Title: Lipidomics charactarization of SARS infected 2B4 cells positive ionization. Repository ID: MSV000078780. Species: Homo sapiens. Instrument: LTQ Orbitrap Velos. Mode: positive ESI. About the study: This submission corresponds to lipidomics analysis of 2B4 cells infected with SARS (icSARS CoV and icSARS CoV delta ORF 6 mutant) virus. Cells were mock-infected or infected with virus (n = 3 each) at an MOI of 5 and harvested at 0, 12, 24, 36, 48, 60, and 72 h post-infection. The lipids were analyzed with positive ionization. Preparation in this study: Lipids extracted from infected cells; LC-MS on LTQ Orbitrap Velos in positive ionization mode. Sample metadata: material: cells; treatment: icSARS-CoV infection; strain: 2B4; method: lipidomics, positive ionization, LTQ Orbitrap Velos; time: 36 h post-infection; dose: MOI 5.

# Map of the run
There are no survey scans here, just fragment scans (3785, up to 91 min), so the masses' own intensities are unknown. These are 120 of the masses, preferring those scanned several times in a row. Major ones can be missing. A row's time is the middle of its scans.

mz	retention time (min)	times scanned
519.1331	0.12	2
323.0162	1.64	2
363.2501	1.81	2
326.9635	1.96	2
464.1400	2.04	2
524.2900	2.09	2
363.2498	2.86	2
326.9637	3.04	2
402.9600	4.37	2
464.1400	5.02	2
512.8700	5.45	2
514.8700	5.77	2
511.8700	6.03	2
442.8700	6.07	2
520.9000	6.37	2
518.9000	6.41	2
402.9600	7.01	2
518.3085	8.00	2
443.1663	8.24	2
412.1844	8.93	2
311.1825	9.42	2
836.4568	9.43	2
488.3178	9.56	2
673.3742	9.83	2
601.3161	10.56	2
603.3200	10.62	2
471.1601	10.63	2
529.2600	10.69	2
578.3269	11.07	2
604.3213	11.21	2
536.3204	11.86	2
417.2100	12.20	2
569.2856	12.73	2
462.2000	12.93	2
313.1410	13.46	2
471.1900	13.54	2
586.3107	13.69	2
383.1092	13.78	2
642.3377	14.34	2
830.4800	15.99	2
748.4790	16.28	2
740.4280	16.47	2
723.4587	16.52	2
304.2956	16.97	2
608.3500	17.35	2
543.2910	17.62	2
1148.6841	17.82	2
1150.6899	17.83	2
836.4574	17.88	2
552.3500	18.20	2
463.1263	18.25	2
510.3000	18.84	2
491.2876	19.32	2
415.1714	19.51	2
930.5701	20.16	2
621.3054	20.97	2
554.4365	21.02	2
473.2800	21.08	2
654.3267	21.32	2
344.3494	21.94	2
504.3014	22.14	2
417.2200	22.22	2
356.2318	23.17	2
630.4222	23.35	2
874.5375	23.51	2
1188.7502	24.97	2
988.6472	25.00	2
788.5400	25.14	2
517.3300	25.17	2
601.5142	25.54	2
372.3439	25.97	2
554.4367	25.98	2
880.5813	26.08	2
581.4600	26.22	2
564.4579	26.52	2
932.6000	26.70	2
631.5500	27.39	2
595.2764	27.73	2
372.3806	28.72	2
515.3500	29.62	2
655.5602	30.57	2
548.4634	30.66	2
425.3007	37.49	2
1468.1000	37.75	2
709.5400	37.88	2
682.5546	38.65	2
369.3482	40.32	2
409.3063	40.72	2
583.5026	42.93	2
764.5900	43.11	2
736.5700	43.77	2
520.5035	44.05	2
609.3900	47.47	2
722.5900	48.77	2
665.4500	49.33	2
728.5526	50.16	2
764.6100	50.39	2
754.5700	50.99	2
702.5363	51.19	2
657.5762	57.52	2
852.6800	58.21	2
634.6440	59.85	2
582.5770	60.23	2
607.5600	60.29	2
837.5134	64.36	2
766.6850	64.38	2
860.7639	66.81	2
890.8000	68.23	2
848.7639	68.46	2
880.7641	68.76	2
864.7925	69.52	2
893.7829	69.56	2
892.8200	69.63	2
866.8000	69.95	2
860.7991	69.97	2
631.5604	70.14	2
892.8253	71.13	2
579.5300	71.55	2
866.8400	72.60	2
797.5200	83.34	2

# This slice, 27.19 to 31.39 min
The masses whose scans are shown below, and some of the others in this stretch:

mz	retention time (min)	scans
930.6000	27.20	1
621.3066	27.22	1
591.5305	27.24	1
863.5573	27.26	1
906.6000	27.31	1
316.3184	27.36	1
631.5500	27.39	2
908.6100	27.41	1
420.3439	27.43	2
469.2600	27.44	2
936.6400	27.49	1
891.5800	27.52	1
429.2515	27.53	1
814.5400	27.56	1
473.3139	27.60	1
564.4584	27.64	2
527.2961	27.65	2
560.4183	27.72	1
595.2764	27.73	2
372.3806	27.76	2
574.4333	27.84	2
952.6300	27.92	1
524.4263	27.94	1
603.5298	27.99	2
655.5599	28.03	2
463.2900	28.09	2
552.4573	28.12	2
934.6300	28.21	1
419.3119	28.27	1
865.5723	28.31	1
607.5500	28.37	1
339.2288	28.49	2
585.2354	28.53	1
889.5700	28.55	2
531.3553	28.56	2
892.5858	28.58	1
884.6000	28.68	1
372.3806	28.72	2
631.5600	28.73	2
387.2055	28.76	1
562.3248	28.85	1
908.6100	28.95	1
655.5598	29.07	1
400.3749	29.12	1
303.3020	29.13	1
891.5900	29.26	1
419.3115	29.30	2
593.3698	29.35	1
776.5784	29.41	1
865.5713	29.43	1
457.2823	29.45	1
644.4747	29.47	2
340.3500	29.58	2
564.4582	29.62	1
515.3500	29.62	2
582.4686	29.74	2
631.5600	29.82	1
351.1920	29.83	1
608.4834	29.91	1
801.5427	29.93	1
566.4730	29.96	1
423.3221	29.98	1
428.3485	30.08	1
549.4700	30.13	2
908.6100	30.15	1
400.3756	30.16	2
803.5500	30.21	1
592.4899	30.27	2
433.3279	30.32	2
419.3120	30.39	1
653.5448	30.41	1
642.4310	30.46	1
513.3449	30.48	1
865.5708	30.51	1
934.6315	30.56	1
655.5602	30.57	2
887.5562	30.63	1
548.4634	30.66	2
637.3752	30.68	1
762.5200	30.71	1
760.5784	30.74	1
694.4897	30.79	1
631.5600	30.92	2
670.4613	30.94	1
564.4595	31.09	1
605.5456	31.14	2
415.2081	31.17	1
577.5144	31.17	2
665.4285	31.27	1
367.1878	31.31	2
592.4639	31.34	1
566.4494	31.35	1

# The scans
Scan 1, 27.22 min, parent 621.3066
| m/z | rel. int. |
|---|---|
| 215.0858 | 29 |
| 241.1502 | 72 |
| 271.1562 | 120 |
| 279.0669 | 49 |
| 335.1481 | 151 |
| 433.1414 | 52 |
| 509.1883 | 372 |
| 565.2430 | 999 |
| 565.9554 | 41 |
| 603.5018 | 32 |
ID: Ion formula probably C33H51O7P2+. This scan alone may not settle the call.
Possible structures for C33H50O7P2 [M+H]+ (probability): CC(C)(C)c1ccc(OP2OCC3(CO2)COP(=O)(Oc2ccc(C(C)(C)C)cc2C(C)(C)C)OC3)c(C(C)(C)C)c1 (0.19) | not listed (0.81)

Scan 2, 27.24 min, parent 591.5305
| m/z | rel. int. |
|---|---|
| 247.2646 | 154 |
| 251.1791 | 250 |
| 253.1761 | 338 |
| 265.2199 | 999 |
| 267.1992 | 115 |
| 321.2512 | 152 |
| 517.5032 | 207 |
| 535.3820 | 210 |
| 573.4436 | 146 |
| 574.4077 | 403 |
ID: Ion formula C38H71O4+; adduct and structure open. This scan alone may not settle the call.

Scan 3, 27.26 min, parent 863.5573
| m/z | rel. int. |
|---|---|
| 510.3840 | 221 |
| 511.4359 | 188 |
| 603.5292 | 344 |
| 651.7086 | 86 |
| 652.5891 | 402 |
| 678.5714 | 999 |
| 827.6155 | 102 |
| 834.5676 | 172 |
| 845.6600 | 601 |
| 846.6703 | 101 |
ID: Ion formula probably C45H84O13P+.

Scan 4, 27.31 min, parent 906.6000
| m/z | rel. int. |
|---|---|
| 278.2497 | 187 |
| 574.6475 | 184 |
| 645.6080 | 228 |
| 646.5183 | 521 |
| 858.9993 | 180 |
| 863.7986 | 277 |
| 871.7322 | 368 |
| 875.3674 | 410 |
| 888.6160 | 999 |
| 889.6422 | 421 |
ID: Ion formula probably C47H89NO13P+. This ion alone may not settle the call. Some main peaks are unassigned, so the spectrum may be mixed.

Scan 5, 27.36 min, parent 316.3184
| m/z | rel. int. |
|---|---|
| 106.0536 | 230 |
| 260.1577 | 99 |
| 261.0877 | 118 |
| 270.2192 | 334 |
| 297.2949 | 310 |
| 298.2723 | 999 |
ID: Ion formula probably C19H42NO2+. This scan alone may not settle the call.

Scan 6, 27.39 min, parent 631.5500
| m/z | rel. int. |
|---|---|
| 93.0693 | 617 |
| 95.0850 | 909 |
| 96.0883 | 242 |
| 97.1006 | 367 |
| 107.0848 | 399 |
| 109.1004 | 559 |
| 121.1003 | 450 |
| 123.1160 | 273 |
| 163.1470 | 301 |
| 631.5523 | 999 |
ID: By mass alone: 121.1003 C9H13+, 109.1004 C8H13+, 107.0848 C8H11+, 95.0850 C7H11+, 93.0693 C7H9+. Ranked ion formulas (unconfirmed): C43H71N2O+, score 0.12.

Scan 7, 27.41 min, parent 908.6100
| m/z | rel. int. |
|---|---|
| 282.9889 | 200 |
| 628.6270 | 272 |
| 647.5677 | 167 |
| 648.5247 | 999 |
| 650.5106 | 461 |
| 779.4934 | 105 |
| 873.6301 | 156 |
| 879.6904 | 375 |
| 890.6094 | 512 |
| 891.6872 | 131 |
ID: Ion formula probably C47H91NO13P+. This ion alone may not settle the call.

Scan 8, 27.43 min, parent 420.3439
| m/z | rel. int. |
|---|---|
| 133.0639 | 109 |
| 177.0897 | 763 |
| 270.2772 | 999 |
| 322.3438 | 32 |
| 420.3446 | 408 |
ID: Ion formula probably C26H46NO3+. This scan alone may not settle the call.

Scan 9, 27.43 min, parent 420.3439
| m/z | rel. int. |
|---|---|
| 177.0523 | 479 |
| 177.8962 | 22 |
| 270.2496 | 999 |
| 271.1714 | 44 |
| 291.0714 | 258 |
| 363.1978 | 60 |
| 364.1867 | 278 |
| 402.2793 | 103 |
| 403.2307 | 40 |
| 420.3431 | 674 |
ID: Ion formula probably C26H46NO3+. This scan alone may not settle the call. Some main peaks are unassigned, so the spectrum may be mixed.

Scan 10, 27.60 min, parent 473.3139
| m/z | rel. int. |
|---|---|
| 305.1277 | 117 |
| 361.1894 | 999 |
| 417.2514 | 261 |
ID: Losses from the precursor: C4H8 to 417.2514. Ion formula probably C29H46O3P+. Likely class: Benzene and substituted derivatives.

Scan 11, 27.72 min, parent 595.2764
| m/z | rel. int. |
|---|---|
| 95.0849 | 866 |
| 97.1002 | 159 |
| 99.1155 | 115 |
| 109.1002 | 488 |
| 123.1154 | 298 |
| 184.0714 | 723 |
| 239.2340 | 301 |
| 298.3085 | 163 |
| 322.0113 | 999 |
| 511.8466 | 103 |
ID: By mass alone: 123.1154 C9H15+, 109.1002 C8H13+, 99.1155 C7H15+, 97.1002 C7H13+, 95.0849 C7H11+.

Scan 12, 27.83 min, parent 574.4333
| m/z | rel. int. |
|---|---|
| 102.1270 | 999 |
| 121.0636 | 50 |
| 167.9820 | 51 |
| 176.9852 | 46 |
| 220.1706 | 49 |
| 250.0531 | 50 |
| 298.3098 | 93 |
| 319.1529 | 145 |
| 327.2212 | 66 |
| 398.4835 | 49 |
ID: By mass alone: 121.0636 C8H9O+, 102.1270 C6H16N+.

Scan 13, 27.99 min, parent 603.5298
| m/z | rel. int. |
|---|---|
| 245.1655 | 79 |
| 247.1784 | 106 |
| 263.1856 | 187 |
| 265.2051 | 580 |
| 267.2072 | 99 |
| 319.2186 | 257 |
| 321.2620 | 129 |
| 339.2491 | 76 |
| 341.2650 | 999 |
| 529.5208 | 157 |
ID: Ion formula probably C39H71O4+.

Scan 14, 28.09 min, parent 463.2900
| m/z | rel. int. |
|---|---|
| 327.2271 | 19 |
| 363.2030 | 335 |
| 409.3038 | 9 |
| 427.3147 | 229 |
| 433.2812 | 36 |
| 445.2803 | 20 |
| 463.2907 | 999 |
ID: Losses from the precursor: CH2O to 433.2812, HCl to 427.3147.

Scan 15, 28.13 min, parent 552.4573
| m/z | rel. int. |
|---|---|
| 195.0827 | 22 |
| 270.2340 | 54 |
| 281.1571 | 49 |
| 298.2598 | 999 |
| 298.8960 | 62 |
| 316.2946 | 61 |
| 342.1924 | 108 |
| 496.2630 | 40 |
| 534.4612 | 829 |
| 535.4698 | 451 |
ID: Ion formula probably C33H62NO5+. This scan alone may not settle the call. Some main peaks are unassigned, so the spectrum may be mixed.

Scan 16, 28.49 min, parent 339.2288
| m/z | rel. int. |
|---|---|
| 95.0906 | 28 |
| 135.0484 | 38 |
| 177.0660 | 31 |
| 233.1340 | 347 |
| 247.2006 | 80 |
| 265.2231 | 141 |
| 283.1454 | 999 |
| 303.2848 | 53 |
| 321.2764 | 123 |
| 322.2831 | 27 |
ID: Ion formula C23H31O2+; adduct and structure open. This scan alone may not settle the call. Some main peaks are unassigned, so the spectrum may be mixed.

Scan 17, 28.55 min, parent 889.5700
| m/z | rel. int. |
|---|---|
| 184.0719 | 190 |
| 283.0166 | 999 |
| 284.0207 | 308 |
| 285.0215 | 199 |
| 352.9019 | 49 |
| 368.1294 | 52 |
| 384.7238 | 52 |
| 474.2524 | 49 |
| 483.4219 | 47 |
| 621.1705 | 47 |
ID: Ion formula probably C47H86O13P+. This scan alone may not settle the call.

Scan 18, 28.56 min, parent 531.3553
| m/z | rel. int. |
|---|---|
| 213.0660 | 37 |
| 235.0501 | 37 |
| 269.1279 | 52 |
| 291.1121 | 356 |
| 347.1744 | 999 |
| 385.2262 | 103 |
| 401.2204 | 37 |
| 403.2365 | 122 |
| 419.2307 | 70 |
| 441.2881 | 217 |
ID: C32H52O4P+; most likely C32H51O4P as [M+H]+. No structure assigned.
Possible structures for C32H51O4P [M+H]+ (probability): CC(C)(C)c1ccc(OP(OCCCCO)Oc2ccc(C(C)(C)C)cc2C(C)(C)C)c(C(C)(C)C)c1 (in silico) (0.15) | not listed (0.85)

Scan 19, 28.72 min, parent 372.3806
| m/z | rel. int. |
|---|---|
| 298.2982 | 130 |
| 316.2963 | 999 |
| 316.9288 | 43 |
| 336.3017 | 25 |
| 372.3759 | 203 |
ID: Ion formula C23H50NO2+; adduct and structure open. This scan alone may not settle the call. Some main peaks are unassigned, so the spectrum may be mixed.

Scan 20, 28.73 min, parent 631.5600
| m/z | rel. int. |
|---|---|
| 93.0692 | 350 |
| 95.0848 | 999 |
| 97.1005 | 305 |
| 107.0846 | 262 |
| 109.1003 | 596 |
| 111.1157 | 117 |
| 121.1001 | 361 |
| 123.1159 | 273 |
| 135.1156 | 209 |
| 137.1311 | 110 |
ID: Level 4: C41H75O4+.

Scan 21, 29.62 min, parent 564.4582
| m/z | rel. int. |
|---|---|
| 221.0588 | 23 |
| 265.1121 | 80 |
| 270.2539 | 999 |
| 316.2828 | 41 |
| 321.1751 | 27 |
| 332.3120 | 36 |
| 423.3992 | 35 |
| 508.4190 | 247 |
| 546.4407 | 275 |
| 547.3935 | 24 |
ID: Ranked ion formulas (unconfirmed): C34H62NO5+, score 0.31.

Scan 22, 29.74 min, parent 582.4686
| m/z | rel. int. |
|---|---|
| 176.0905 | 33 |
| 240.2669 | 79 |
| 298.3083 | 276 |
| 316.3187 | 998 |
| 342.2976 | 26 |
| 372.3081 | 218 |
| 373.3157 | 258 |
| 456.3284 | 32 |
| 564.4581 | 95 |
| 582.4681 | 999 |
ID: Best formula C34H63NO6 as [M+H]+; not identified further.

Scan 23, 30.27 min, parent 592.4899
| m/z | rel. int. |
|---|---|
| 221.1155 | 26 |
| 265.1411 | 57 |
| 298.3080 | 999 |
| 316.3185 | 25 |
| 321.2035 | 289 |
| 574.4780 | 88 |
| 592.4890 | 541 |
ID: The ion is best explained as C36H66NO5+.

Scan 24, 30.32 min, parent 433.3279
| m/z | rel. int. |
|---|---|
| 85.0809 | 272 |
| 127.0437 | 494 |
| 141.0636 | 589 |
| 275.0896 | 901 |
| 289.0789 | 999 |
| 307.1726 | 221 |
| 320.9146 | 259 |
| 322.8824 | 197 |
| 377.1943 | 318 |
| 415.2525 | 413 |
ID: Ion formula probably C27H45O4+. This scan alone may not settle the call. Some main peaks are unassigned, so the spectrum may be mixed.

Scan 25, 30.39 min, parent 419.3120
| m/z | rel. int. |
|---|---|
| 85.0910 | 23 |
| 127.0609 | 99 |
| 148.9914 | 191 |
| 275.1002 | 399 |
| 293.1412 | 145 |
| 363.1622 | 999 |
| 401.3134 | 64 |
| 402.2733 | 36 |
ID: Ion formula C26H43O4+; adduct and structure open. This scan alone may not settle the call. Some main peaks are unassigned, so the spectrum may be mixed.

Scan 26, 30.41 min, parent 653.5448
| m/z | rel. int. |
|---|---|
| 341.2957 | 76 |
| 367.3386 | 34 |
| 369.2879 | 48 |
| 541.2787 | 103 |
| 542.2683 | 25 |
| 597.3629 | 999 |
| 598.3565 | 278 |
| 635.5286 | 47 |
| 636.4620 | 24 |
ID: Ion formula probably C41H74NaO4+. This ion alone may not settle the call. Some main peaks are unassigned, so the spectrum may be mixed.

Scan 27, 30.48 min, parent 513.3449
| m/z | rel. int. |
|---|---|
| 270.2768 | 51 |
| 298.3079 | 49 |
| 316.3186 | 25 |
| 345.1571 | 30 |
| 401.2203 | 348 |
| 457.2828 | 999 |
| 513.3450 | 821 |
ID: Losses from the precursor: C4H8 to 457.2828. Ion formula probably C32H50O3P+.
Possible structures for C32H49O3P [M+H]+ (probability): CC(C)COp1oc2c(C(C)(C)C)cc(C(C)(C)C)cc2c2cc(C(C)(C)C)cc(C(C)(C)C)c2o1 (0.12) | CCCCOp1oc2c(C(C)(C)C)cc(C(C)(C)C)cc2c2cc(C(C)(C)C)cc(C(C)(C)C)c2o1 (in silico) (0.08) | CC(C)COp1oc2c(CC(C)C)cc(CC(C)C)cc2c2cc(CC(C)C)cc(CC(C)C)c2o1 (0.04) | not listed (0.76)

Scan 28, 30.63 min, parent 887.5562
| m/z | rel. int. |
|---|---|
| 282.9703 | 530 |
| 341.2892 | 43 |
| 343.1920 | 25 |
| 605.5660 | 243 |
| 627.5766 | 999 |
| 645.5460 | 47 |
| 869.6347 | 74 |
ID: Ion formula probably C47H84O13P+. This scan alone may not settle the call.

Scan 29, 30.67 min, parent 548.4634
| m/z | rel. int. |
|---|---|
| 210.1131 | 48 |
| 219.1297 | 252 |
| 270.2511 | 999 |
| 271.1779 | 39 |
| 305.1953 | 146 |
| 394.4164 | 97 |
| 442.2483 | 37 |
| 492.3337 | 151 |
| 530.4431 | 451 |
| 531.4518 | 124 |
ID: Ion formula probably C34H62NO4+. This scan alone may not settle the call. Some main peaks are unassigned, so the spectrum may be mixed.

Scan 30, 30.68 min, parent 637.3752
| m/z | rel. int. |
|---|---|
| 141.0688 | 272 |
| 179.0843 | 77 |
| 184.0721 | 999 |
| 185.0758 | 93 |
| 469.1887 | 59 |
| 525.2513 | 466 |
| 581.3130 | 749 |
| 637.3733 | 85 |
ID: Losses from the precursor: C4H8 to 581.3130. By mass alone: 141.0688 C11H9+. Ranked ion formulas (unconfirmed): C32H53N4O9+, score 0.14.

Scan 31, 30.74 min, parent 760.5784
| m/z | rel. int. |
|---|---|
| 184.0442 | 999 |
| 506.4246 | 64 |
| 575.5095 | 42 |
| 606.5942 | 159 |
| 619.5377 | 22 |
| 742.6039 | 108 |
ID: Ion formula C42H83NO8P+; adduct and structure open. This scan alone may not settle the call.

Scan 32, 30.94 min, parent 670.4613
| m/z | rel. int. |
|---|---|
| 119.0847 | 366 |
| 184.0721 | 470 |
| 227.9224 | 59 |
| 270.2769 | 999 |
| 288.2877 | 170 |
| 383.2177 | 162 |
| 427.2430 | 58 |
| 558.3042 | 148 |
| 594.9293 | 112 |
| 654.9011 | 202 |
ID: By mass alone: 119.0847 C9H11+. Ranked ion formulas (unconfirmed): C40H64NO7+, score 0.58. If right, neutral C40H63NO7, [M+H]+.

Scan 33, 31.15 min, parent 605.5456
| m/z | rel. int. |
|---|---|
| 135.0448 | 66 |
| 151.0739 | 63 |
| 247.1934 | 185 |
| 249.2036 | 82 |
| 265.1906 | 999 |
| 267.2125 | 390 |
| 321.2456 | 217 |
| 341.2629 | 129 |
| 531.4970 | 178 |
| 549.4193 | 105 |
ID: Ion formula C39H73O4+; adduct and structure open. This scan alone may not settle the call.

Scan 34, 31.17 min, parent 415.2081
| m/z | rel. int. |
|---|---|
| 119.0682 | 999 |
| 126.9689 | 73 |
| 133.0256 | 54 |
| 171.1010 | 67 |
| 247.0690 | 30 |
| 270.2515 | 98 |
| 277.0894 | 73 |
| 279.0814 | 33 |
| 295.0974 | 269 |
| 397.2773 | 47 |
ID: Ion formula probably C24H31O6+. This scan alone may not settle the call. Some main peaks are unassigned, so the spectrum may be mixed.

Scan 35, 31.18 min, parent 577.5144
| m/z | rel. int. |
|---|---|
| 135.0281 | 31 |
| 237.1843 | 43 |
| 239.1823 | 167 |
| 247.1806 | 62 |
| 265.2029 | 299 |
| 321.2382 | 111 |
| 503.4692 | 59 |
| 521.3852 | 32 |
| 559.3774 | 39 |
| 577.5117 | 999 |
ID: Ion formula C37H69O4+; adduct and structure open. This scan alone may not settle the call.

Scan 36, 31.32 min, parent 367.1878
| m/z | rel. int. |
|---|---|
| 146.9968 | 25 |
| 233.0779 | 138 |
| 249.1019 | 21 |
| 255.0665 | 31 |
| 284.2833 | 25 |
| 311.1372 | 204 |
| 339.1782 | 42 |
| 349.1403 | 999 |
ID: Ion formula C23H27O4+; adduct and structure open. This scan alone may not settle the call. Some main peaks are unassigned, so the spectrum may be mixed.

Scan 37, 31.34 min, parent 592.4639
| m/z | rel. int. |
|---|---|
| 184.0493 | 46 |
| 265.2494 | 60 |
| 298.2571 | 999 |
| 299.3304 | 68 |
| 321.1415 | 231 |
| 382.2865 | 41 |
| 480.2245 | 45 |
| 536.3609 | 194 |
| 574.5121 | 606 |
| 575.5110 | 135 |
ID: Ion formula C32H67NO6P+; adduct and structure open. This scan alone may not settle the call.

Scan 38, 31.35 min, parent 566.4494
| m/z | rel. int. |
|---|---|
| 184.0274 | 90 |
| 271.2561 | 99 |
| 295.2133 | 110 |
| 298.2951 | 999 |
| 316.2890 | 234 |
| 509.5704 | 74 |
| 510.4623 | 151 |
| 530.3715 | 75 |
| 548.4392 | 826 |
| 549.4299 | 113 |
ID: Losses from the precursor: H2O to 548.4392. Ion formula C30H65NO6P+; adduct and structure open. This scan alone may not settle the call.

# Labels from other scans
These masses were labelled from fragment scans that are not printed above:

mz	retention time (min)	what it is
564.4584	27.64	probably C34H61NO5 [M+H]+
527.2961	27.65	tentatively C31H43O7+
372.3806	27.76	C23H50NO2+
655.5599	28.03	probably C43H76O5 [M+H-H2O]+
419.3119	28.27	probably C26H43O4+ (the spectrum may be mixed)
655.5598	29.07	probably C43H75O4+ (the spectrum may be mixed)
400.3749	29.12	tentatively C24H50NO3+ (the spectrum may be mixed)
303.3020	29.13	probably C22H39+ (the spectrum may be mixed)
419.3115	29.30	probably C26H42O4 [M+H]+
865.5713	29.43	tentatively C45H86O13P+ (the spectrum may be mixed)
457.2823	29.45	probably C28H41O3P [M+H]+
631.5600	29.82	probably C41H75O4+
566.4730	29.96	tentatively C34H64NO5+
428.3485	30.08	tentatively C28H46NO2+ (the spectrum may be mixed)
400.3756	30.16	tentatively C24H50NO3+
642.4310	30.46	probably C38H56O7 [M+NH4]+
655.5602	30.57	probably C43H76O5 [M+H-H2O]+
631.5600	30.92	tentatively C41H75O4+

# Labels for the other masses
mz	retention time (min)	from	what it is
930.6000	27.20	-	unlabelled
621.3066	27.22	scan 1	tentatively C33H51O7P2+
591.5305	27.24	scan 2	probably C38H71O4+
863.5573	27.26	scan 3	tentatively C45H84O13P+
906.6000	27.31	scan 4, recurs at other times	tentatively C47H89NO13P+ (the spectrum may be mixed) (perhaps background, or a peak's tail)
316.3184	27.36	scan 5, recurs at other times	tentatively C19H42NO2+ (perhaps background, or a peak's tail)
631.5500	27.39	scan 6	unlabelled
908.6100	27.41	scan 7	tentatively C47H91NO13P+
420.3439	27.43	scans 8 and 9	tentatively C26H46NO3+
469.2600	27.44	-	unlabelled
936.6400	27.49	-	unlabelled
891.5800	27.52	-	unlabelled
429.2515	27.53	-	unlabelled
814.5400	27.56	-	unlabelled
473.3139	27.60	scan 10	tentatively C29H46O3P+
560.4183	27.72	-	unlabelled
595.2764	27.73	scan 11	unlabelled
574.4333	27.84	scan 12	unlabelled
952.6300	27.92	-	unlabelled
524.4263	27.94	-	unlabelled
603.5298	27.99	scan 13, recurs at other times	tentatively C39H71O4+ (perhaps background, or a peak's tail)
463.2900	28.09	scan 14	unlabelled
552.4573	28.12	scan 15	tentatively C33H62NO5+ (the spectrum may be mixed)
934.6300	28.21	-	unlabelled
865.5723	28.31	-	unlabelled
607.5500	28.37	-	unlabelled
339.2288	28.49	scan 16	probably C23H31O2+ (the spectrum may be mixed)
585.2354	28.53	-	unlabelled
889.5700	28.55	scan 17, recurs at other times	tentatively C47H86O13P+ (perhaps background, or a peak's tail)
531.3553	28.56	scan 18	probably C32H51O4P [M+H]+
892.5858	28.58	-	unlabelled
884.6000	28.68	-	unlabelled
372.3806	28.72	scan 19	probably C23H50NO2+ (the spectrum may be mixed)
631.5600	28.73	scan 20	C41H75O4+
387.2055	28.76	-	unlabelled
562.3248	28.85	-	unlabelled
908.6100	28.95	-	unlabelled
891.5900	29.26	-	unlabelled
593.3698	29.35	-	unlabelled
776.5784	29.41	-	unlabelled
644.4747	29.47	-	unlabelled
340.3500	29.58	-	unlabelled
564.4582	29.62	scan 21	unlabelled
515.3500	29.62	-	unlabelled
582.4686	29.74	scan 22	probably C34H63NO6 [M+H]+
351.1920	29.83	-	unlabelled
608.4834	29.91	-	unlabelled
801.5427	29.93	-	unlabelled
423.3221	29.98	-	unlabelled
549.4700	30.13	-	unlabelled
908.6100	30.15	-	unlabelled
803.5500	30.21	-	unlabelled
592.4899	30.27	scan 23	C36H66NO5+
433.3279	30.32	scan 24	tentatively C27H45O4+ (the spectrum may be mixed)
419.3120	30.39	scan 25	probably C26H43O4+ (the spectrum may be mixed)
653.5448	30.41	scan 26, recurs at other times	tentatively C41H74NaO4+ (the spectrum may be mixed) (perhaps background, or a peak's tail)
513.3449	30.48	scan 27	tentatively C32H50O3P+
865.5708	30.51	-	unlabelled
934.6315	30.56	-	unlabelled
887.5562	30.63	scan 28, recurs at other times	tentatively C47H84O13P+ (perhaps background, or a peak's tail)
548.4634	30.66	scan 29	tentatively C34H62NO4+ (the spectrum may be mixed)
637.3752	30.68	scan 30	unlabelled
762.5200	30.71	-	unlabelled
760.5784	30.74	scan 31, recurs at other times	probably C42H83NO8P+ (perhaps background, or a peak's tail)
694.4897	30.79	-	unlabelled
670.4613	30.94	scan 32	unlabelled
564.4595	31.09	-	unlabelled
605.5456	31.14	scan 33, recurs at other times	probably C39H73O4+ (perhaps background, or a peak's tail)
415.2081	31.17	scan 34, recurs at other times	tentatively C24H31O6+ (the spectrum may be mixed) (perhaps background, or a peak's tail)
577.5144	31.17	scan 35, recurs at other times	probably C37H69O4+ (perhaps background, or a peak's tail)
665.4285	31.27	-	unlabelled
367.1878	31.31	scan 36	probably C23H27O4+ (the spectrum may be mixed)
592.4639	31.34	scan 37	probably C32H67NO6P+
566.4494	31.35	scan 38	probably C30H65NO6P+